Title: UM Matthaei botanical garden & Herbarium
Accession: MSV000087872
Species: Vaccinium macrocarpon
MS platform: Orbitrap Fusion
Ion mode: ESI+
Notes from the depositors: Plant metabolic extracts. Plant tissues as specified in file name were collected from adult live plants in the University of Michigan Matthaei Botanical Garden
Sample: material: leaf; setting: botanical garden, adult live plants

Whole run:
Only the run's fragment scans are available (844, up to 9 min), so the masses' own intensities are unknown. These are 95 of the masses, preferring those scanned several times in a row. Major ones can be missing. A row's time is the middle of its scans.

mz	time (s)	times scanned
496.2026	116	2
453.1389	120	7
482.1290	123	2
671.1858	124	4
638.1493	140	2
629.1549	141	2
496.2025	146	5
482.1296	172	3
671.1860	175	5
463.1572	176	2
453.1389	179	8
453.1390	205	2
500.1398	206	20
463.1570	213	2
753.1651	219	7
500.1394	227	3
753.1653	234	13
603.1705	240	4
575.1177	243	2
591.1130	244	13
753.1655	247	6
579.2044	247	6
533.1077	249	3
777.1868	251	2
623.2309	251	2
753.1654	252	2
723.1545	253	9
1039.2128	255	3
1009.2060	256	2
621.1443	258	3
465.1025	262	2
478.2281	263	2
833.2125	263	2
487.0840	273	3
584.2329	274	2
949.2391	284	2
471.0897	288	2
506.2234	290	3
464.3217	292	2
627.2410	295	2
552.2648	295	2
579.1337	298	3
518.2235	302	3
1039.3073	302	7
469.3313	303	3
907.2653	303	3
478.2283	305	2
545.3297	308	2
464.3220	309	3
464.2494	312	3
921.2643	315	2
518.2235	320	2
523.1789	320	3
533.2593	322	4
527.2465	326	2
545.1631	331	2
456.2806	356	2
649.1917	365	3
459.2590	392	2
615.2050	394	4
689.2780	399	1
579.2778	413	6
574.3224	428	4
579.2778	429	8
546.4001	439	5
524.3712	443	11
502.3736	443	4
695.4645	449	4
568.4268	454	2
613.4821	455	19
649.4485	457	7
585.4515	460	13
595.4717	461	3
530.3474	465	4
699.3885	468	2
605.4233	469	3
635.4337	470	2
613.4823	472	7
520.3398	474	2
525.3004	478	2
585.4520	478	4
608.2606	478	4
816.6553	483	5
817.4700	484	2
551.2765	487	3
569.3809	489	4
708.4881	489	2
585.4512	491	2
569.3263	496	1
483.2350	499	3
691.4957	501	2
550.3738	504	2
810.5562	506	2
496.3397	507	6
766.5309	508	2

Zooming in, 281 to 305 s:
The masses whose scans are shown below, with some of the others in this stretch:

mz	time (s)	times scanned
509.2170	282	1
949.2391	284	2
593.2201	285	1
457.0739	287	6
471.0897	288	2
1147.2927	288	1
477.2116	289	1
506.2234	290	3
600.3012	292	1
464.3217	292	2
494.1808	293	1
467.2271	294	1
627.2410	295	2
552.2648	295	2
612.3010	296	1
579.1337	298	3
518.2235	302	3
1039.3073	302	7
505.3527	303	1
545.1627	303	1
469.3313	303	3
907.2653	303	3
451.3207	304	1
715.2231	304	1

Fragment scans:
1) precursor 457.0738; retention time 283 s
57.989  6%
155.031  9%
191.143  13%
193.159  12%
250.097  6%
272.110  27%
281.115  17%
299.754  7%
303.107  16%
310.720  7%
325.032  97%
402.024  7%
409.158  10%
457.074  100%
[M+Na]+ of C20H18O11; a weak lead is avicularin, O=c1c(OC2OC(CO)C(O)C2O)c(-c2ccc(O)c(O)c2)oc2cc(O)cc(O)c12 or something close to it.
Fragment ions: m/z 325.032 C15H10NaO7+ | m/z 457.074 C20H18NaO11+ precursor
Candidates for C20H18O11 [M+Na]+, with the chance of each: avicularin, O=c1c(OC2OC(CO)C(O)C2O)c(-c2ccc(O)c(O)c2)oc2cc(O)cc(O)c12: 39% | something else: 61%

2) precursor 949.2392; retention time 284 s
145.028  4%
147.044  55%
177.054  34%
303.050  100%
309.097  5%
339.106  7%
Ion formula C46H45O22+; adduct and structure open.
Fragment ions: m/z 145.028 C9H5O2+ | m/z 147.044 C9H7O2+ | m/z 177.054 C10H9O3+ | m/z 303.050 C15H11O7+ | m/z 309.097 C15H17O7+

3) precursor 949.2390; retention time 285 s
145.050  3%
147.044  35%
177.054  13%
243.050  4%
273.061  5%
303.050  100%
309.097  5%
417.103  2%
Ion formula C46H45O22+; adduct and structure open.
Fragment ions: m/z 147.044 C9H7O2+ | m/z 177.054 C10H9O3+ | m/z 273.061 C11H13O8+ | m/z 303.050 C15H11O7+ | m/z 309.097 C15H17O7+

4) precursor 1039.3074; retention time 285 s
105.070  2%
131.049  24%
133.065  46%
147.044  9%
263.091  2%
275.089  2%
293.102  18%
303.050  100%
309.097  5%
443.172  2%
Likely formula C48H56O24 ([M+Na]+, ion C48H56NaO24+). Class: Flavonoids. Another ion of the same compound would help confirm this.
Fragment ions: m/z 131.049 C9H7O+ | m/z 133.065 C9H9O+ | m/z 147.044 C9H7O2+ | m/z 293.102 C15H17O6+ | m/z 303.050 C15H11O7+ | m/z 309.097 C15H17O7+

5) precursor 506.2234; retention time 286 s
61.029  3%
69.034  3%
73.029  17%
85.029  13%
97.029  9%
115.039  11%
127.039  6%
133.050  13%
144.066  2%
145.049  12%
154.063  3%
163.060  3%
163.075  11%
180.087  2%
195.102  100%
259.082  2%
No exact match. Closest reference: Gaultherin, COC(=O)c1ccccc1OC1OC(COC2OCC(O)C(O)C2O)C(O)C(O)C1O ([M+NH4]+ 464.1763), shifted by +42.0470 (+C3H6). Likely C22H32O12, observed as [M+NH4]+. The link is tentative.
Fragment ions: m/z 61.029 C2H5O2+ | m/z 69.034 C4H5O+ | m/z 73.029 C3H5O2+ | m/z 85.029 C4H5O2+ | m/z 97.029 C5H5O2+ | m/z 115.039 C5H7O3+ | m/z 127.039 C6H7O3+ | m/z 133.050 C5H9O4+ | m/z 145.049 C6H9O4+ | m/z 163.060 C6H11O5+ | m/z 163.075 C10H11O2+ | m/z 195.102 C11H15O3+ | m/z 259.082 C11H15O7+

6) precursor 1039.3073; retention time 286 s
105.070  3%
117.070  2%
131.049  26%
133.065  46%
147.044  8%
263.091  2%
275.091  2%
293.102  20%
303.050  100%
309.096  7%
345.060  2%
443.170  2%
Likely formula C48H56O24 ([M+Na]+, ion C48H56NaO24+). Another ion of the same compound would help confirm this.
Fragment ions: m/z 131.049 C9H7O+ | m/z 133.065 C9H9O+ | m/z 147.044 C9H7O2+ | m/z 293.102 C15H17O6+ | m/z 303.050 C15H11O7+

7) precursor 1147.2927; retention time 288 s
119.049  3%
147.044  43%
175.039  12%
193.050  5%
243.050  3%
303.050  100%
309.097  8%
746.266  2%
Ion formula probably C53H56NaO27+. Another ion of the same compound would help confirm this.
Fragment ions: m/z 147.044 C9H7O2+ | m/z 175.039 C10H7O3+ | m/z 193.050 C10H9O4+ | m/z 303.050 C15H11O7+ | m/z 309.097 C15H17O7+

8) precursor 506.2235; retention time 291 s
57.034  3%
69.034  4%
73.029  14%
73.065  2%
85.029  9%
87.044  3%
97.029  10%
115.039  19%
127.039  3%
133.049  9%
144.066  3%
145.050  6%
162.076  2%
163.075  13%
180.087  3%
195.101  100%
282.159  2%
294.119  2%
Level 3: related to the [M+NH4]+ ion of Gaultherin, COC(=O)c1ccccc1OC1OC(COC2OCC(O)C(O)C2O)C(O)C(O)C1O, with +C3H6 (+42.0470 Da). Likely C22H32O12, observed as [M+NH4]+. The scaffold is a hypothesis.
Fragment ions: m/z 57.034 C3H5O+ | m/z 69.034 C4H5O+ | m/z 73.029 C3H5O2+ | m/z 85.029 C4H5O2+ | m/z 87.044 C4H7O2+ | m/z 97.029 C5H5O2+ | m/z 115.039 C5H7O3+ | m/z 127.039 C6H7O3+ | m/z 133.049 C5H9O4+ | m/z 145.050 C6H9O4+ | m/z 163.075 C10H11O2+ | m/z 195.101 C11H15O3+

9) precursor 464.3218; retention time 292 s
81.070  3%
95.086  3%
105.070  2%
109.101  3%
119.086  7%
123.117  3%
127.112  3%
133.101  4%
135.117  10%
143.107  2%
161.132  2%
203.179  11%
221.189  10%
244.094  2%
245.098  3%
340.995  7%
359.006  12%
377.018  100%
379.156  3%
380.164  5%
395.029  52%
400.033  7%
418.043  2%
Ion formula C23H46NO8+; adduct and structure open. A better scan would help confirm this. Some main peaks are unassigned, so the spectrum may be mixed.

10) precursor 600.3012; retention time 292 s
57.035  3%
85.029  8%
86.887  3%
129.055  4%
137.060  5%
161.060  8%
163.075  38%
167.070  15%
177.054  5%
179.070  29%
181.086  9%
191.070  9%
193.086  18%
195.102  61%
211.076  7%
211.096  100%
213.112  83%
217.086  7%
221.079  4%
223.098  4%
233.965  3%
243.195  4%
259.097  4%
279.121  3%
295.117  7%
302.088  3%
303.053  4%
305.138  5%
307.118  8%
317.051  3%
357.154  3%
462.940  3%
Likely formula C29H42O12 ([M+NH4]+, ion C29H46NO12+).
Fragment ions: m/z 85.029 C4H5O2+ | m/z 137.060 C8H9O2+ | m/z 161.060 C10H9O2+ | m/z 163.075 C10H11O2+ | m/z 167.070 C9H11O3+ | m/z 177.054 C10H9O3+ | m/z 179.070 C10H11O3+ | m/z 181.086 C10H13O3+ | m/z 191.070 C11H11O3+ | m/z 193.086 C11H13O3+ | m/z 195.102 C11H15O3+ | m/z 211.076 C14H11O2+ | m/z 211.096 C11H15O4+ | m/z 213.112 C11H17O4+ | m/z 217.086 C13H13O3+ | m/z 223.098 C12H15O4+ | m/z 295.117 C15H19O6+ | m/z 305.138 C17H21O5+ | m/z 307.118 C16H19O6+

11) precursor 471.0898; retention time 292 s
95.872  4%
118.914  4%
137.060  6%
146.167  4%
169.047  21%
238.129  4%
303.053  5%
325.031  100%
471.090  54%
Likely formula C21H20O11 ([M+Na]+, ion C21H20NaO11+).
Fragment ions: m/z 137.060 C8H9O2+ | m/z 169.047 C6H10NaO4+ | m/z 325.031 C15H10NaO7+ | m/z 471.090 C21H20NaO11+ precursor
Candidates for C21H20O11 [M+Na]+, with the chance of each: quercetin 3-O-rhamnofuranoside, CC(O)C1OC(Oc2c(-c3ccc(O)c(O)c3)oc3cc(O)cc(O)c3c2=O)C(O)C1O: 46% | CC1C(Oc2c(-c3ccc(O)c(O)c3)oc3cc(O)cc(O)c3c2=O)OC(O)C(O)C1O: 5% | something else: 49%

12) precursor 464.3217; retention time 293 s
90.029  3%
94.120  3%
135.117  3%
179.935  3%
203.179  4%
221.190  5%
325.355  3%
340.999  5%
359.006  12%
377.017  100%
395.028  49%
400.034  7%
Ion formula C23H46NO8+; adduct and structure open. A better scan would help confirm this. Some main peaks are unassigned, so the spectrum may be mixed.

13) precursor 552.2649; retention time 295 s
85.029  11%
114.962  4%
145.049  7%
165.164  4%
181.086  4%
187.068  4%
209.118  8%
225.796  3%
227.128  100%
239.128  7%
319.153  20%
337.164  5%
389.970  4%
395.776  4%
Likely formula C24H38O13 ([M+NH4]+, ion C24H42NO13+).
Fragment ions: m/z 85.029 C4H5O2+ | m/z 145.049 C6H9O4+ | m/z 181.086 C10H13O3+ | m/z 209.118 C12H17O3+ | m/z 227.128 C12H19O4+ | m/z 239.128 C13H19O4+

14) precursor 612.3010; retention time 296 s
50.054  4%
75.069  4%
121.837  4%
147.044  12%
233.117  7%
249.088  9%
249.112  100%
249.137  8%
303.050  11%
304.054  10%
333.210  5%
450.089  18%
Likely formula C30H42O12 ([M+NH4]+, ion C30H46NO12+). A better scan would help confirm this.
Fragment ions: m/z 147.044 C9H7O2+ | m/z 233.117 C14H17O3+ | m/z 249.112 C14H17O4+ | m/z 303.050 C15H11O7+

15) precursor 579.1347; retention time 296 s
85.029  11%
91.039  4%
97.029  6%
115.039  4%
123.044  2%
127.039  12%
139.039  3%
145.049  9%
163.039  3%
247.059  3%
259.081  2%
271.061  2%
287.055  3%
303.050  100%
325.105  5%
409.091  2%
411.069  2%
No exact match. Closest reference: Quercetin 3-xylosyl-(1->2)-alpha-L-arabinofuranoside, O=c1c(OC2OC(CO)C(O)C2OC2OCC(O)C(O)C2O)c(-c2ccc(O)c(O)c2)oc2cc(O)cc(O)c12 ([M+H]+ 567.1344), shifted by +12.0000 (+C). Likely C26H26O15, observed as [M+H]+. The formula is firmer than the structure.
Fragment ions: m/z 85.029 C4H5O2+ | m/z 97.029 C5H5O2+ | m/z 115.039 C5H7O3+ | m/z 127.039 C6H7O3+ | m/z 139.039 C7H7O3+ | m/z 145.049 C6H9O4+ | m/z 247.059 C13H11O5+ | m/z 259.081 C11H15O7+ | m/z 287.055 C15H11O6+ | m/z 303.050 C15H11O7+

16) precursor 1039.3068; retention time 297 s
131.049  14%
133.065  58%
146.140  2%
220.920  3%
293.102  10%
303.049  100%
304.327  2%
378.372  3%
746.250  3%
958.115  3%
Likely formula C48H56O24 ([M+Na]+, ion C48H56NaO24+). Another ion of the same compound would help confirm this.
Fragment ions: m/z 131.049 C9H7O+ | m/z 133.065 C9H9O+ | m/z 293.102 C15H17O6+

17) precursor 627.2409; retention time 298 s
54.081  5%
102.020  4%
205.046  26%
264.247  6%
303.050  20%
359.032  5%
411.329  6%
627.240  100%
Elutes with scan 10, and together they fit one molecule, C29H42O12, as [M+NH4]+ there and [M+2Na-H]+ here. Going by this scan only: Ion formula probably C31H40NaO12+.
Fragment ions: m/z 205.046 C9H10NaO4+ | m/z 303.050 C15H11O7+ | m/z 627.240 C31H40NaO12+ precursor

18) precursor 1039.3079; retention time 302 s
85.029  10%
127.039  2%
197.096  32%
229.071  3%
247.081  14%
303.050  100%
Ion formula probably C48H56NaO24+. Another ion of the same compound would help confirm this.
Fragment ions: m/z 85.029 C4H5O2+ | m/z 197.096 C14H13O+ | m/z 247.081 C10H15O7+ | m/z 303.050 C15H11O7+

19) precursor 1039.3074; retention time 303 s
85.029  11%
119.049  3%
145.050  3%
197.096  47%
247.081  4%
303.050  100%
Ion formula probably C48H56NaO24+. Another ion of the same compound would help confirm this.
Fragment ions: m/z 85.029 C4H5O2+ | m/z 197.096 C14H13O+ | m/z 247.081 C10H15O7+ | m/z 303.050 C15H11O7+

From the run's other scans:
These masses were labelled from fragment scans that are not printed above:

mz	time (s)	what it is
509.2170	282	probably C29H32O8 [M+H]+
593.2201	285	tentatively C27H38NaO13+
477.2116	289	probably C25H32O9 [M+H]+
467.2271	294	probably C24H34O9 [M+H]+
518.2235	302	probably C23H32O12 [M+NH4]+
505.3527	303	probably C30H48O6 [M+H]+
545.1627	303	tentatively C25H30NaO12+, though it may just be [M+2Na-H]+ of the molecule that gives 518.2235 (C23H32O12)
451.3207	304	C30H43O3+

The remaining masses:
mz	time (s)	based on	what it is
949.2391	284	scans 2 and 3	C46H45O22+
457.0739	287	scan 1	tentatively avicularin or an isomer, C20H18O11 [M+Na]+
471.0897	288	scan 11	probably C21H20O11 [M+Na]+
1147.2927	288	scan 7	tentatively C53H56NaO27+
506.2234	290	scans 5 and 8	probably C22H32O12 [M+NH4]+
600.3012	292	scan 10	probably C29H42O12 [M+NH4]+
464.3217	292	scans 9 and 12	probably C23H46NO8+ (the spectrum may be mixed)
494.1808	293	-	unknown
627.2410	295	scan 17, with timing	tentatively C31H40NaO12+, though it may just be [M+2Na-H]+ of the molecule that gives 600.3012 (C29H42O12)
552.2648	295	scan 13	probably C24H38O13 [M+NH4]+
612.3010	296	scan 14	probably C30H42O12 [M+NH4]+
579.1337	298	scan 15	probably C26H26O15 [M+H]+
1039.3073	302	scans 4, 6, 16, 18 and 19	probably C48H56O24 [M+Na]+
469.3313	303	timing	probably [M+H-2H2O]+ of the molecule that gives 505.3527 (C30H48O6)
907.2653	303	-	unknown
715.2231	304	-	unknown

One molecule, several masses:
- At 303 s, 2 masses probably come from one molecule, C30H48O6: 505.3527 [M+H]+ and 469.3313 [M+H-2H2O]+.